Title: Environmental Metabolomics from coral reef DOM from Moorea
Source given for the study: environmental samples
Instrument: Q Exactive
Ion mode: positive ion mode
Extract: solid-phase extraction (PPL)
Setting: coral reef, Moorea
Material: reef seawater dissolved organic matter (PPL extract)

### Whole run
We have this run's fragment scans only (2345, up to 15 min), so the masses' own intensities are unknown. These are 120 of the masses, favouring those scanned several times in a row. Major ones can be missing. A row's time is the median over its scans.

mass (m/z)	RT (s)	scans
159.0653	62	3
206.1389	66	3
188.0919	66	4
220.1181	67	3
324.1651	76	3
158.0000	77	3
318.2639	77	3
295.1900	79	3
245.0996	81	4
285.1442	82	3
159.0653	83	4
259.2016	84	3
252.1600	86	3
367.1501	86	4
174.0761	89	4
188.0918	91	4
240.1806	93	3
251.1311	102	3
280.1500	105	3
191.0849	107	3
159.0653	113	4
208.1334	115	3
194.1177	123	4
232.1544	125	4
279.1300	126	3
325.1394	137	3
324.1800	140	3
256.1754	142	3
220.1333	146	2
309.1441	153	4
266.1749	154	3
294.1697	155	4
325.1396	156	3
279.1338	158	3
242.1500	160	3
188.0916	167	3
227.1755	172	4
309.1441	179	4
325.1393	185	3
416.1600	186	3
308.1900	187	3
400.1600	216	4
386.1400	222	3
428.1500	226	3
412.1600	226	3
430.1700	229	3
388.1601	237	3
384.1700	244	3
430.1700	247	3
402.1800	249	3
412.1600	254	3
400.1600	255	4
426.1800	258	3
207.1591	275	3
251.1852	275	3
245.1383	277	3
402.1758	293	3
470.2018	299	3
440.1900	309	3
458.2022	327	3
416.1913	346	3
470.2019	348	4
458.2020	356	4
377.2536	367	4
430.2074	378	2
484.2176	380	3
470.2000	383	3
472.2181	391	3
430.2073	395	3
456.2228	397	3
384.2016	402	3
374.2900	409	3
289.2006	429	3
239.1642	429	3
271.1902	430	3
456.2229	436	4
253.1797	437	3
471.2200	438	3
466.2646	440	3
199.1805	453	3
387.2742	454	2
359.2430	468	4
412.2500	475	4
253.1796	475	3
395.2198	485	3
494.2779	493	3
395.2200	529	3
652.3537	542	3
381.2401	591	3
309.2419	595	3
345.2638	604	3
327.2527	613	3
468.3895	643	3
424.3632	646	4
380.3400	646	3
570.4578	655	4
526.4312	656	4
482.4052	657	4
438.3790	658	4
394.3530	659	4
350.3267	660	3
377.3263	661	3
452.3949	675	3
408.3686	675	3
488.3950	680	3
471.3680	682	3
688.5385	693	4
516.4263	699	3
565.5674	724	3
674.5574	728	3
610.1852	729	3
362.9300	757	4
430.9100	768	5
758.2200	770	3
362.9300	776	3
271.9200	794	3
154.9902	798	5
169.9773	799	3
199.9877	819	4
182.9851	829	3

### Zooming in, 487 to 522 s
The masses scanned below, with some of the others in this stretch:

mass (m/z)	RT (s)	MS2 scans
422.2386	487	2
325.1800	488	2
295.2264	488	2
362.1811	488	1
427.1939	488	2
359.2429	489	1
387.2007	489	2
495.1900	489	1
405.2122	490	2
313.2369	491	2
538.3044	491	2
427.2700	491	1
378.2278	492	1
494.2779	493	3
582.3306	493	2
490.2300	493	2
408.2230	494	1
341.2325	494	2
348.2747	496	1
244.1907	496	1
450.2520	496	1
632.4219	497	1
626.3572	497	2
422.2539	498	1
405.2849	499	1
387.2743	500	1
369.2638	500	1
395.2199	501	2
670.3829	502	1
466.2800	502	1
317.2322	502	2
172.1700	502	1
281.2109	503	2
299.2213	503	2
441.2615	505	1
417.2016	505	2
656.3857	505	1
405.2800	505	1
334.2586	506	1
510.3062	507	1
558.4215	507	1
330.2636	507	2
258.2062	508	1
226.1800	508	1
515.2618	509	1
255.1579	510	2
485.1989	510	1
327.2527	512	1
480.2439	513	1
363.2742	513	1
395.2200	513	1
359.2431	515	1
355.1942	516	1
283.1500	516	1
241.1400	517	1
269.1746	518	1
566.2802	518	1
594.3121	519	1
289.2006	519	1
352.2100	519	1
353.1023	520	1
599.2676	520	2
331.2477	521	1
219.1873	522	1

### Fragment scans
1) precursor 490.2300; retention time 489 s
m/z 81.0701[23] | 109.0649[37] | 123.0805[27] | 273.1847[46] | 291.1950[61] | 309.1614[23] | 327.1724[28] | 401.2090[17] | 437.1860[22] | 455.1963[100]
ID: Low-mass fragments fit 123.0805 C8H11O+, 109.0649 C7H9O+, 81.0701 C6H9+.

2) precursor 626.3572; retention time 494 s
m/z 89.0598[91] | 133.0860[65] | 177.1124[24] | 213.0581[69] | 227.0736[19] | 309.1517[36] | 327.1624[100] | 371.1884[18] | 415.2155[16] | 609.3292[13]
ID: Best ion formula, uncertain: C29H56NO11S+. The call may need more than this one scan.
Peak formulas, by exact mass:
- 609.3292 C29H53O11S+ loss of NH3
- 327.1624 C17H27O4S+
- 309.1517 C17H25O3S+
- 227.0736 C11H15O3S+
- 213.0581 C10H13O3S+
- 177.1124 C8H17O4+
- 133.0860 C6H13O3+
- 89.0598 C4H9O2+
Chance of each structure for C29H52O11S [M+NH4]+:
- 0.17 CCCCCCCCCc1ccc(OCCOCCOCCOCCOCCOCCOCCOS(=O)(=O)O)cc1
- 0.83 something else

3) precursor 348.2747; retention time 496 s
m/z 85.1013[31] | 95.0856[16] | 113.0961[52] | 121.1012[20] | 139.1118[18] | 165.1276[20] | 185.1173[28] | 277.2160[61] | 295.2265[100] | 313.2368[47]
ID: Tentatively the lipid FA 18:1;O3 (C18H34O5, [M+NH4]+).
Peak formulas, by exact mass:
- 313.2368 C18H33O4+ loss of H2O + NH3
- 295.2265 C18H31O3+ loss of 2 H2O + NH3
- 277.2160 C18H29O2+
- 185.1173 C10H17O3+
- 165.1276 C11H17O+
- 139.1118 C9H15O+
- 121.1012 C9H13+
- 113.0961 C7H13O+
- 95.0856 C7H11+
- 85.1013 C6H13+

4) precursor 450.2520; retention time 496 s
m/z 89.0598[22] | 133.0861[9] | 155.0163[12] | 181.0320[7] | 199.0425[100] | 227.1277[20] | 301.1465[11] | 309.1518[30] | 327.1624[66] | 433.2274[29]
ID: Low-mass fragments fit 133.0861 C6H13O3+, 89.0598 C4H9O2+.

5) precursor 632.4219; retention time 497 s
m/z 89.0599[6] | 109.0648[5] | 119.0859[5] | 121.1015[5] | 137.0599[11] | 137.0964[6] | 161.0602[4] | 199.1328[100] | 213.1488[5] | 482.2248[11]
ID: Low-mass fragments fit 137.0964 C9H13O+, 137.0599 C8H9O2+, 119.0859 C9H11+, 89.0599 C4H9O2+. Tentative formulas, best first: C29H62NO13+, score 0.39.

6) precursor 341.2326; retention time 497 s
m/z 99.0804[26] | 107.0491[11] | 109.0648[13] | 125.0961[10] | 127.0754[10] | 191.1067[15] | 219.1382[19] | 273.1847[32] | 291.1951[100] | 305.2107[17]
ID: C19H33O5+; most likely C19H32O5 as [M+H]+. No structure assigned.
Peak formulas, by exact mass:
- 305.2107 C19H29O3+ loss of 2 H2O
- 291.1951 C18H27O3+
- 273.1847 C18H25O2+
- 127.0754 C7H11O2+
- 125.0961 C8H13O+
- 109.0648 C7H9O+
- 107.0491 C7H7O+
- 99.0804 C6H11O+

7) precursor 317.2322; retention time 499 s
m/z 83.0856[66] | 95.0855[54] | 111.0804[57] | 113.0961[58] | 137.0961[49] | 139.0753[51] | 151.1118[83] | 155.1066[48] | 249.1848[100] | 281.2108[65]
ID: C17H33O5+; most likely C17H32O5 as [M+H]+. No structure assigned.
Peak formulas, by exact mass:
- 281.2108 C17H29O3+ loss of 2 H2O
- 249.1848 C16H25O2+
- 155.1066 C9H15O2+
- 151.1118 C10H15O+
- 139.0753 C8H11O2+
- 137.0961 C9H13O+
- 113.0961 C7H13O+
- 111.0804 C7H11O+
- 95.0855 C7H11+
- 83.0856 C6H11+

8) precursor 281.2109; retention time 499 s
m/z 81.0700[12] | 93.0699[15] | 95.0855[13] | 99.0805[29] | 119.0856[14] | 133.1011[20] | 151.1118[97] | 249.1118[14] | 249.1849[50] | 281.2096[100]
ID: Appears at about the same time as scan 7, and together they fit one molecule, C17H32O5, as [M+H]+ there and [M+H-2H2O]+ here. So this ion is probably C17H29O3+.
Peak formulas, by exact mass:
- 281.2096 precursor
- 249.1849 C16H25O2+ loss of CH4O
- 151.1118 C10H15O+
- 133.1011 C10H13+
- 119.0856 C9H11+
- 99.0805 C6H11O+
- 95.0855 C7H11+
- 93.0699 C7H9+
- 81.0700 C6H9+

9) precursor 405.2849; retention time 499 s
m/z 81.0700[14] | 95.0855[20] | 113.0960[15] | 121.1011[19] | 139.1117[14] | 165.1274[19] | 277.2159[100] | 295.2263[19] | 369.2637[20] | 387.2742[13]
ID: Tentatively the lipid MG 18:1;O3 (C21H40O7, [M+H]+).
Peak formulas, by exact mass:
- 387.2742 C21H39O6+ loss of H2O
- 369.2637 C21H37O5+ loss of 2 H2O
- 295.2263 C18H31O3+
- 277.2159 C18H29O2+
- 165.1274 C11H17O+
- 139.1117 C9H15O+
- 121.1011 C9H13+
- 113.0960 C7H13O+
- 95.0855 C7H11+
- 81.0700 C6H9+

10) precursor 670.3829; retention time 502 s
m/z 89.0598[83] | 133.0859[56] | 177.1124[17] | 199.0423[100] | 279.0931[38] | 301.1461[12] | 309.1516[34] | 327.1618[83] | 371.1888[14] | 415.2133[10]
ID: Best ion formula, uncertain: C31H60NO12S+.
Peak formulas, by exact mass:
- 309.1516 C17H25O3S+
- 279.0931 C14H17NO3S+•
- 199.0423 C9H11O3S+
- 177.1124 C8H17O4+
- 133.0859 C6H13O3+
- 89.0598 C4H9O2+

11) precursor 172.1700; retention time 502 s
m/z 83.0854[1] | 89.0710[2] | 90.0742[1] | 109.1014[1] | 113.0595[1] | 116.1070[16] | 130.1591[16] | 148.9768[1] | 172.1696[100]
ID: C10H22NO+; most likely C10H21NO as [M+H]+. No structure assigned.
Peak formulas, by exact mass:
- 172.1696 precursor
- 130.1591 C8H20N+ loss of C2H2O
- 116.1070 C6H14NO+ loss of C4H8
- 109.1014 C8H13+
- 83.0854 C6H11+ loss of C4H11NO
Chance of each structure for C10H21NO [M+H]+:
- 0.17 N,N-Dibutylacetamide, CCCCN(CCCC)C(C)=O
- 0.83 something else

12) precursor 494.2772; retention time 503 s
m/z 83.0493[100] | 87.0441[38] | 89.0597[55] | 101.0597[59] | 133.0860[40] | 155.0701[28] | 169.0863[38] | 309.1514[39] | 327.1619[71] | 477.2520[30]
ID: Losses from the precursor: NH3 to 477.2520. Low-mass fragments fit 169.0863 C9H13O3+, 155.0701 C8H11O3+, 133.0860 C6H13O3+, 101.0597 C5H9O2+, 89.0597 C4H9O2+, 87.0441 C4H7O2+, 83.0493 C5H7O+.

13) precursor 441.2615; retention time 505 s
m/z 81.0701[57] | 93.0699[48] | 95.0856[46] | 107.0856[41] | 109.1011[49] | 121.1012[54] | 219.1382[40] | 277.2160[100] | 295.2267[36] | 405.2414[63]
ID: Losses from the precursor: 2 H2O to 405.2414. Tentative formulas, best first: C20H42O8P+, score 0.76; C25H38NaO5+, score 0.09. The first would be C20H41O8P as [M+H]+. If C20H42O8P+: peaks explained: 405.2414 C20H38O6P+, 295.2267 C18H31O3+, 277.2160 C18H29O2+, 219.1382 C14H19O2+, 121.1012 C9H13+, 109.1011 C8H13+, 107.0856 C8H11+, 95.0856 C7H11+, 93.0699 C7H9+, 81.0701 C6H9+.

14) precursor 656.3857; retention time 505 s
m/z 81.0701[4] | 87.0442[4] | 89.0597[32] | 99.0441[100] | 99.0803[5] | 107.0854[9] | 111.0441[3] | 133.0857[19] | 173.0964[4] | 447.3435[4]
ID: C30H58NO14+; most likely C30H54O14 as [M+NH4]+. No structure assigned. Likely class: Carboxylic acids and derivatives.
Peak formulas, by exact mass:
- 133.0857 C6H13O3+
- 107.0854 C8H11+
- 99.0803 C6H11O+
- 99.0441 C5H7O2+
- 89.0597 C4H9O2+
- 81.0701 C6H9+

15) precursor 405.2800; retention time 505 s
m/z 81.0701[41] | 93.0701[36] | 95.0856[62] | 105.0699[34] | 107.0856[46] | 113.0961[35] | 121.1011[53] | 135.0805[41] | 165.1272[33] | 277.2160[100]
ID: Low-mass fragments fit 165.1272 C11H17O+, 135.0805 C9H11O+, 121.1011 C9H13+, 113.0961 C7H13O+, 107.0856 C8H11+, 105.0699 C8H9+, 95.0856 C7H11+, 93.0701 C7H9+, 81.0701 C6H9+. Tentative formulas, best first: C28H37O2+, score 0.12.

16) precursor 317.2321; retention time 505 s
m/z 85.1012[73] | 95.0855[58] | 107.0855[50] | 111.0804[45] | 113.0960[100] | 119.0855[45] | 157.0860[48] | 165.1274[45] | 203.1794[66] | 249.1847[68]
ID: C17H33O5+; most likely C17H32O5 as [M+H]+. No structure assigned.
Peak formulas, by exact mass:
- 249.1847 C16H25O2+
- 203.1794 C15H23+
- 165.1274 C11H17O+
- 157.0860 C8H13O3+
- 119.0855 C9H11+
- 113.0960 C7H13O+
- 111.0804 C7H11O+
- 107.0855 C8H11+
- 95.0855 C7H11+
- 85.1012 C6H13+

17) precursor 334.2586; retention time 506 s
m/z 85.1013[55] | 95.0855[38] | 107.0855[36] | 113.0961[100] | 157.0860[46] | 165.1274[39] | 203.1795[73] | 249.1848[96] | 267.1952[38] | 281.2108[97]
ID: Elutes with scan 7, and together they fit one molecule, C17H32O5, as [M+H]+ there and [M+NH4]+ here. The ion is then C17H36NO5+.
Peak formulas, by exact mass:
- 281.2108 C17H29O3+ loss of 2 H2O + NH3
- 267.1952 C16H27O3+
- 249.1848 C16H25O2+
- 203.1795 C15H23+
- 165.1274 C11H17O+
- 157.0860 C8H13O3+
- 113.0961 C7H13O+
- 107.0855 C8H11+
- 95.0855 C7H11+
- 85.1013 C6H13+

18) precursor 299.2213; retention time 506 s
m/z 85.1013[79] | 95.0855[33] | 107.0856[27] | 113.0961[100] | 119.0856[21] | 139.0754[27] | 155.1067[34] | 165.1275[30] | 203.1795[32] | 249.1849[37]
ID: Elutes with scan 7, and together they fit one molecule, C17H32O5, as [M+H]+ there and [M+H-H2O]+ here. So this ion is probably C17H31O4+.
Peak formulas, by exact mass:
- 249.1849 C16H25O2+
- 203.1795 C15H23+
- 165.1275 C11H17O+
- 155.1067 C9H15O2+
- 139.0754 C8H11O2+
- 119.0856 C9H11+
- 113.0961 C7H13O+
- 107.0856 C8H11+
- 95.0855 C7H11+
- 85.1013 C6H13+

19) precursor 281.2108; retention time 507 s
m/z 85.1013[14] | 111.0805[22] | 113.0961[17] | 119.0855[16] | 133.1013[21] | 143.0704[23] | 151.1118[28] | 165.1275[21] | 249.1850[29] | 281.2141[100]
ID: Elutes with scan 7, and the two masses fit one molecule, C17H32O5, as [M+H]+ there and [M+H-2H2O]+ here. Without that clue: Losses from the precursor: CH4O to 249.1850. Tentative formulas, best first: C17H29O3+, score 0.84. If C17H29O3+: assigned product ions: 249.1850 C16H25O2+, 165.1275 C11H17O+, 151.1118 C10H15O+, 143.0704 C7H11O3+, 133.1013 C10H13+, 119.0855 C9H11+, 113.0961 C7H13O+, 111.0805 C7H11O+, 85.1013 C6H13+. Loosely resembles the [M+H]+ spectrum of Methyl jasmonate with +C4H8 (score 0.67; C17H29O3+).

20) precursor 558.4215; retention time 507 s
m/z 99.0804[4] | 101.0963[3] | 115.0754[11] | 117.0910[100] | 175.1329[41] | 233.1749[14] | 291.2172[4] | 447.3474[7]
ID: Tentatively PPG (9), CC(O)COC(C)COC(C)COC(C)COC(C)COC(C)COC(C)COC(C)COC(C)CO (C27H56O10, [M+NH4]+).
Peak formulas, by exact mass:
- 233.1749 C12H25O4+
- 175.1329 C9H19O3+
- 117.0910 C6H13O2+
- 115.0754 C6H11O2+
- 99.0804 C6H11O+
Chance of each structure for C27H56O10 [M+NH4]+:
- 0.67 PPG (9), CC(O)COC(C)COC(C)COC(C)COC(C)COC(C)COC(C)COC(C)COC(C)CO
- 0.33 something else

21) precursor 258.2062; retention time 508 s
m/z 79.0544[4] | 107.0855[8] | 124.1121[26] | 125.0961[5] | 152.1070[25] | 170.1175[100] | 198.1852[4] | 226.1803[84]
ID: C14H28NO3+; most likely C14H27NO3 as [M+H]+. No structure assigned. Likely class: Fatty Acyls.
Peak formulas, by exact mass:
- 226.1803 C13H24NO2+ loss of CH4O
- 170.1175 C9H16NO2+ loss of C5H12O
- 125.0961 C8H13O+
- 124.1121 C8H14N+
- 107.0855 C8H11+
- 79.0544 C6H7+
Chance of each structure for C14H27NO3 [M+H]+:
- 0.11 9-oxo-9-(pentylamino)nonanoic acid, CCCCCNC(=O)CCCCCCCC(=O)O
- 0.07 CCC(C)CNC(=O)CCCCCCCC(=O)O (in silico)
- 0.82 something else

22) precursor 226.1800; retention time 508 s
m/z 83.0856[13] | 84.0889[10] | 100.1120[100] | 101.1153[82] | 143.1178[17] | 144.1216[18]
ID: Best ion formula, uncertain: C13H24NO2+. Another ion of the same compound would help confirm this.

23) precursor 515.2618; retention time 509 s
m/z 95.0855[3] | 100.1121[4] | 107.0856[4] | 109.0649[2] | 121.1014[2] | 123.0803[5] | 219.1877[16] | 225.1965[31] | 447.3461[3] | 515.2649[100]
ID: Low-mass fragments fit 123.0803 C8H11O+, 121.1014 C9H13+, 109.0649 C7H9O+, 107.0856 C8H11+, 100.1121 C6H14N+, 95.0855 C7H11+.

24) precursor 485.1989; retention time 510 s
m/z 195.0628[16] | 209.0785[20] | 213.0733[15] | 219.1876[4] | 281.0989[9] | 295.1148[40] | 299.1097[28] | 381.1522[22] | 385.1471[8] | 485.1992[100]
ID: C21H34NaO11+; most likely C21H34O11 as [M+Na]+. No structure assigned.
Peak formulas, by exact mass:
- 485.1992 precursor
- 385.1471 C16H26NaO9+
- 381.1522 C17H26NaO8+
- 299.1097 C12H20NaO7+
- 295.1148 C13H20NaO6+
- 281.0989 C12H18NaO6+
- 213.0733 C8H14NaO5+
- 209.0785 C9H14NaO4+
- 195.0628 C8H12NaO4+
Chance of each structure for C21H34O11 [M+Na]+:
- 0.23 COC(=O)CC(C)OC(=O)CC(C)OC(=O)CC(C)OC(=O)CC(C)OC(=O)CC(C)O (in silico)
- 0.77 something else

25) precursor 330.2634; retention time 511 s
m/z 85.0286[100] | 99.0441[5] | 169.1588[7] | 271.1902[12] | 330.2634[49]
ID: Lipid: CAR 11:0 (C18H35NO4, [M+H]+). The spectrum gives chain length, not branching or attachment site.
Peak formulas, by exact mass:
- 330.2634 precursor
- 271.1902 C15H27O4+ loss of C3H9N
- 169.1588 C11H21O+
- 99.0441 C5H7O2+
- 85.0286 C4H5O2+

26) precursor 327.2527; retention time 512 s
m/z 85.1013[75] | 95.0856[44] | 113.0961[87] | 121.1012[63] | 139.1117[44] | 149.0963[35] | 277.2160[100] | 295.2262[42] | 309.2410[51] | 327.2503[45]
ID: C19H35O4+; most likely C19H34O4 as [M+H]+. No structure assigned.
Peak formulas, by exact mass:
- 327.2503 precursor
- 295.2262 C18H31O3+ loss of CH4O
- 277.2160 C18H29O2+
- 149.0963 C10H13O+
- 139.1117 C9H15O+
- 121.1012 C9H13+
- 113.0961 C7H13O+
- 95.0856 C7H11+
- 85.1013 C6H13+

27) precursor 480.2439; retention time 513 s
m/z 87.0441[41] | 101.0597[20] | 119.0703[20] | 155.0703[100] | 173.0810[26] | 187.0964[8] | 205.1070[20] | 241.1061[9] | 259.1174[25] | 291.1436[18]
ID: Elutes with scan 24, and together they fit one molecule, C21H34O11, as [M+Na]+ there and [M+NH4]+ here. So this ion is probably C21H38NO11+.
Peak formulas, by exact mass:
- 291.1436 C13H23O7+
- 259.1174 C12H19O6+
- 205.1070 C9H17O5+
- 187.0964 C9H15O4+
- 173.0810 C8H13O4+
- 155.0703 C8H11O3+
- 119.0703 C5H11O3+
- 101.0597 C5H9O2+
- 87.0441 C4H7O2+
Chance of each structure for C21H34O11 [M+NH4]+:
- 0.18 COC(=O)CC(C)OC(=O)CC(C)OC(=O)CC(C)OC(=O)CC(C)OC(=O)CC(C)O (in silico)
- 0.82 something else

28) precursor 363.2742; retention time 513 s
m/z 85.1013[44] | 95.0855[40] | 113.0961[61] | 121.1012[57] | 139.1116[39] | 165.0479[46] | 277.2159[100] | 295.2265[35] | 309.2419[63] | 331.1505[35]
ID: Tentatively methyl 9,10,12,13-tetrahydroxyoctadecanoate, CCCCCC(O)C(O)CC(O)C(O)CCCCCCCC(=O)OC or a related isomer (C19H38O6, [M+H]+).
Peak formulas, by exact mass:
- 309.2419 C19H33O3+ loss of 3 H2O
- 295.2265 C18H31O3+
- 277.2159 C18H29O2+
- 139.1116 C9H15O+
- 121.1012 C9H13+
- 113.0961 C7H13O+
- 95.0855 C7H11+
- 85.1013 C6H13+
Chance of each structure for C19H38O6 [M+H]+:
- 0.22 methyl 9,10,12,13-tetrahydroxyoctadecanoate, CCCCCC(O)C(O)CC(O)C(O)CCCCCCCC(=O)OC
- 0.78 something else

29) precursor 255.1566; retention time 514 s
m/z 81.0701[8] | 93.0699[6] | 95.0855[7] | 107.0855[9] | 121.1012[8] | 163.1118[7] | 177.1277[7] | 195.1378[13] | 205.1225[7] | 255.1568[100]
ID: C12H24NaO4+; most likely C12H24O4 as [M+Na]+. No structure assigned.
Peak formulas, by exact mass:
- 255.1568 precursor
- 195.1378 C12H19O2+
- 177.1277 C12H17O+
- 163.1118 C11H15O+
- 121.1012 C9H13+
- 107.0855 C8H11+
- 95.0855 C7H11+
- 93.0699 C7H9+
- 81.0701 C6H9+

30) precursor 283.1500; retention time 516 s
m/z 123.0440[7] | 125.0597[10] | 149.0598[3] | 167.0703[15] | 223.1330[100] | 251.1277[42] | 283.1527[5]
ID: Unknown.

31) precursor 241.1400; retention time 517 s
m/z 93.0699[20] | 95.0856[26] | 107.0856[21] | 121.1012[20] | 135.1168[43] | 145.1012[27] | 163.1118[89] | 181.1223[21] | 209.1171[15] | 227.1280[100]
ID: Unknown.

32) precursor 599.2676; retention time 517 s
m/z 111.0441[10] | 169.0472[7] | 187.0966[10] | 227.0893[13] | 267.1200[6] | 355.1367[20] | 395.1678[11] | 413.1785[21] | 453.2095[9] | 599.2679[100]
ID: C27H44NaO13+; most likely C27H44O13 as [M+Na]+. No structure assigned.
Peak formulas, by exact mass:
- 599.2679 precursor
- 453.2095 C21H34NaO9+
- 413.1785 C18H30NaO9+
- 395.1678 C18H28NaO8+
- 355.1367 C15H24NaO8+
- 267.1200 C12H20NaO5+
- 227.0893 C9H16NaO5+
- 187.0966 C9H15O4+
- 169.0472 C6H10NaO4+
- 111.0441 C6H7O2+

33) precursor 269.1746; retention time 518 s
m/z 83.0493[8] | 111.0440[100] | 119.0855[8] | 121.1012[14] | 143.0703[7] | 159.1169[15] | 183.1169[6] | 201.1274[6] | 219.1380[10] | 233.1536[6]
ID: C15H25O4+; most likely C15H24O4 as [M+H]+. No structure assigned.
Peak formulas, by exact mass:
- 233.1536 C15H21O2+ loss of 2 H2O
- 219.1380 C14H19O2+
- 201.1274 C14H17O+
- 183.1169 C14H15+
- 159.1169 C12H15+
- 143.0703 C7H11O3+
- 121.1012 C9H13+
- 119.0855 C9H11+
- 111.0440 C6H7O2+
- 83.0493 C5H7O+

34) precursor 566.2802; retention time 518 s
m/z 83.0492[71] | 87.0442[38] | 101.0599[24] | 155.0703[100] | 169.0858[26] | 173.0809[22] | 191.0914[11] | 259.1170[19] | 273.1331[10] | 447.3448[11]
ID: C25H44NO13+; most likely C25H40O13 as [M+NH4]+. No structure assigned.
Peak formulas, by exact mass:
- 273.1331 C13H21O6+
- 259.1170 C12H19O6+
- 191.0914 C8H15O5+
- 173.0809 C8H13O4+
- 169.0858 C9H13O3+
- 155.0703 C8H11O3+
- 101.0599 C5H9O2+
- 87.0442 C4H7O2+
- 83.0492 C5H7O+

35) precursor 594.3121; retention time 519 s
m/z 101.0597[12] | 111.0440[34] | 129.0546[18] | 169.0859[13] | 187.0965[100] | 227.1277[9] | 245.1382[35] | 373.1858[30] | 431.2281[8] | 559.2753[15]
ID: Elutes with scan 32, and the two masses fit one molecule, C27H44O13, as [M+Na]+ there and [M+NH4]+ here. That would make the ion C27H48NO13+.
Peak formulas, by exact mass:
- 559.2753 C27H43O12+ loss of H2O + NH3
- 431.2281 C21H35O9+
- 373.1858 C18H29O8+
- 245.1382 C12H21O5+
- 227.1277 C12H19O4+
- 187.0965 C9H15O4+
- 169.0859 C9H13O3+
- 129.0546 C6H9O3+
- 111.0440 C6H7O2+
- 101.0597 C5H9O2+

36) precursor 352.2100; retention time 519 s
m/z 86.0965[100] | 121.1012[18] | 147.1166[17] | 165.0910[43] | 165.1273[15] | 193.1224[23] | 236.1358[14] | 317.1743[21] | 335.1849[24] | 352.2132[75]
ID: The ion is C19H30NO5+. Likely class: Carboxylic acids and derivatives.
Peak formulas, by exact mass:
- 352.2132 precursor
- 335.1849 C19H27O5+ loss of NH3
- 317.1743 C19H25O4+ loss of H2O + NH3
- 193.1224 C12H17O2+
- 165.1273 C11H17O+
- 165.0910 C10H13O2+
- 147.1166 C11H15+
- 121.1012 C9H13+
- 86.0965 C5H12N+

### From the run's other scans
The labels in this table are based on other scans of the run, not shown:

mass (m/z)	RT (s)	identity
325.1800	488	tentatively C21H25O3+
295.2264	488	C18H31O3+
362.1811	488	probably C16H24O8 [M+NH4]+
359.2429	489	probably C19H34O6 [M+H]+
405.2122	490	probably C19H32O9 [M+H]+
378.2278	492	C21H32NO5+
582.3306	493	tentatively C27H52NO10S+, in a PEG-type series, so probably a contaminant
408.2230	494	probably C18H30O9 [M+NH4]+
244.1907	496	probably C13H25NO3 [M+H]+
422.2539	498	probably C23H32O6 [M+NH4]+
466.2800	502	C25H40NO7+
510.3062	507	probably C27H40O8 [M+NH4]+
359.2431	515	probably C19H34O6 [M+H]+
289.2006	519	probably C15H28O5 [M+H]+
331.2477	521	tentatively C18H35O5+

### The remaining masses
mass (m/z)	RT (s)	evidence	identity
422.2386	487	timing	probably [M+NH4]+ of the molecule that gives 405.2122 (C19H32O9)
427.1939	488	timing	probably [M+Na]+ of the molecule that gives 405.2122 (C19H32O9)
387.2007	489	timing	probably [M+H-H2O]+ of the molecule that gives 405.2122 (C19H32O9)
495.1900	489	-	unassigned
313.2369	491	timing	probably [M+H-H2O]+ of the molecule that gives 348.2747 (tentatively FA 18:1;O3)
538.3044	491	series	likely a PEG-type polymer or detergent, one of a series with steps of C2H4O
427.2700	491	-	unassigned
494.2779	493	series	likely a PEG-type polymer or detergent, one of a series with steps of C2H4O
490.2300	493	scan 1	unassigned
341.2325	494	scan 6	probably C19H32O5 [M+H]+
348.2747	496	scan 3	tentatively FA 18:1;O3, C18H34O5 [M+NH4]+
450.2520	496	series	likely a PEG-type polymer or detergent, one of a series with steps of C2H4O
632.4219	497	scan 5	unassigned
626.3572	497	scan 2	tentatively C29H56NO11S+, in a PEG-type series, so probably a contaminant
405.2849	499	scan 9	tentatively MG 18:1;O3, C21H40O7 [M+H]+
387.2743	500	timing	probably [M+H-H2O]+ of the molecule that gives 405.2849 (tentatively MG 18:1;O3)
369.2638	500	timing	probably [M+H-2H2O]+ of the molecule that gives 405.2849 (tentatively MG 18:1;O3)
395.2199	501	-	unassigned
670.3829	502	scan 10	tentatively C31H60NO12S+, in a PEG-type series, so probably a contaminant
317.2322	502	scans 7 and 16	probably C17H32O5 [M+H]+
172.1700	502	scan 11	probably C10H21NO [M+H]+
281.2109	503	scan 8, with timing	probably [M+H-2H2O]+ of the molecule that gives 317.2322 (C17H32O5)
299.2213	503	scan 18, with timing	probably [M+H-H2O]+ of the molecule that gives 317.2322 (C17H32O5)
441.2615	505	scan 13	unassigned
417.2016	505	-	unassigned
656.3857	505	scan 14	probably C30H54O14 [M+NH4]+
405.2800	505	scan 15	unassigned
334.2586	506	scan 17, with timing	probably [M+NH4]+ of the molecule that gives 317.2322 (C17H32O5)
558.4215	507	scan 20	tentatively PPG (9), C27H56O10 [M+NH4]+, usually a lab contaminant
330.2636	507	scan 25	CAR 11:0, C18H35NO4 [M+H]+
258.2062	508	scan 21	probably C14H27NO3 [M+H]+
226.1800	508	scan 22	tentatively C13H24NO2+
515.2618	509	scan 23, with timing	probably [M+Na]+ of the molecule that gives 510.3062 (C27H40O8)
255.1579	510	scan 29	probably C12H24O4 [M+Na]+
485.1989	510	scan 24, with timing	probably [M+Na]+ of the molecule that gives 480.2439 (C21H34O11)
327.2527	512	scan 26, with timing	probably [M+H-2H2O]+ of the molecule that gives 363.2742 (tentatively methyl 9,10,12,13-tetrahydroxyoctadecanoate or an isomer)
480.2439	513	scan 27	probably C21H34O11 [M+NH4]+
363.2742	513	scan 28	tentatively methyl 9,10,12,13-tetrahydroxyoctadecanoate or an isomer, C19H38O6 [M+H]+
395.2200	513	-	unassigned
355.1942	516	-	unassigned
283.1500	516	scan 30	unassigned
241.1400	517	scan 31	unassigned
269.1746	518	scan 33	probably C15H24O4 [M+H]+
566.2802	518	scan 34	probably C25H40O13 [M+NH4]+
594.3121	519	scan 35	probably C27H44O13 [M+NH4]+
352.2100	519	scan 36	C19H30NO5+
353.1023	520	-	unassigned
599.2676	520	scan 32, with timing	probably [M+Na]+ of the molecule that gives 594.3121 (C27H44O13)
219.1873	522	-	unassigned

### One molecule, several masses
- At 490 s, 4 masses probably come from one molecule, C19H32O9: 405.2122 [M+H]+, 427.1939 [M+Na]+, 422.2386 [M+NH4]+ and 387.2007 [M+H-H2O]+.
- At 496 s, 2 masses probably come from one molecule, tentatively FA 18:1;O3 (C18H34O5): 348.2747 [M+NH4]+ and 313.2369 [M+H-H2O]+.
- At 499 s, 3 masses probably come from one molecule, tentatively MG 18:1;O3 (C21H40O7): 405.2849 [M+H]+, 387.2743 [M+H-H2O]+ and 369.2638 [M+H-2H2O]+.
- At 502 s, 4 masses probably come from one molecule, C17H32O5: 317.2322 [M+H]+, 334.2586 [M+NH4]+, 299.2213 [M+H-H2O]+ and 281.2109 [M+H-2H2O]+.
- At 507 s, 2 masses probably come from one molecule, C27H40O8: 510.3062 [M+NH4]+ and 515.2618 [M+Na]+.
- At 513 s, 2 masses probably come from one molecule, C21H34O11: 480.2439 [M+NH4]+ and 485.1989 [M+Na]+.
- At 513 s, 2 masses probably come from one molecule, tentatively methyl 9,10,12,13-tetrahydroxyoctadecanoate or an isomer (C19H38O6): 363.2742 [M+H]+ and 327.2527 [M+H-2H2O]+.
- At 519 s, 2 masses probably come from one molecule, C27H44O13: 594.3121 [M+NH4]+ and 599.2676 [M+Na]+.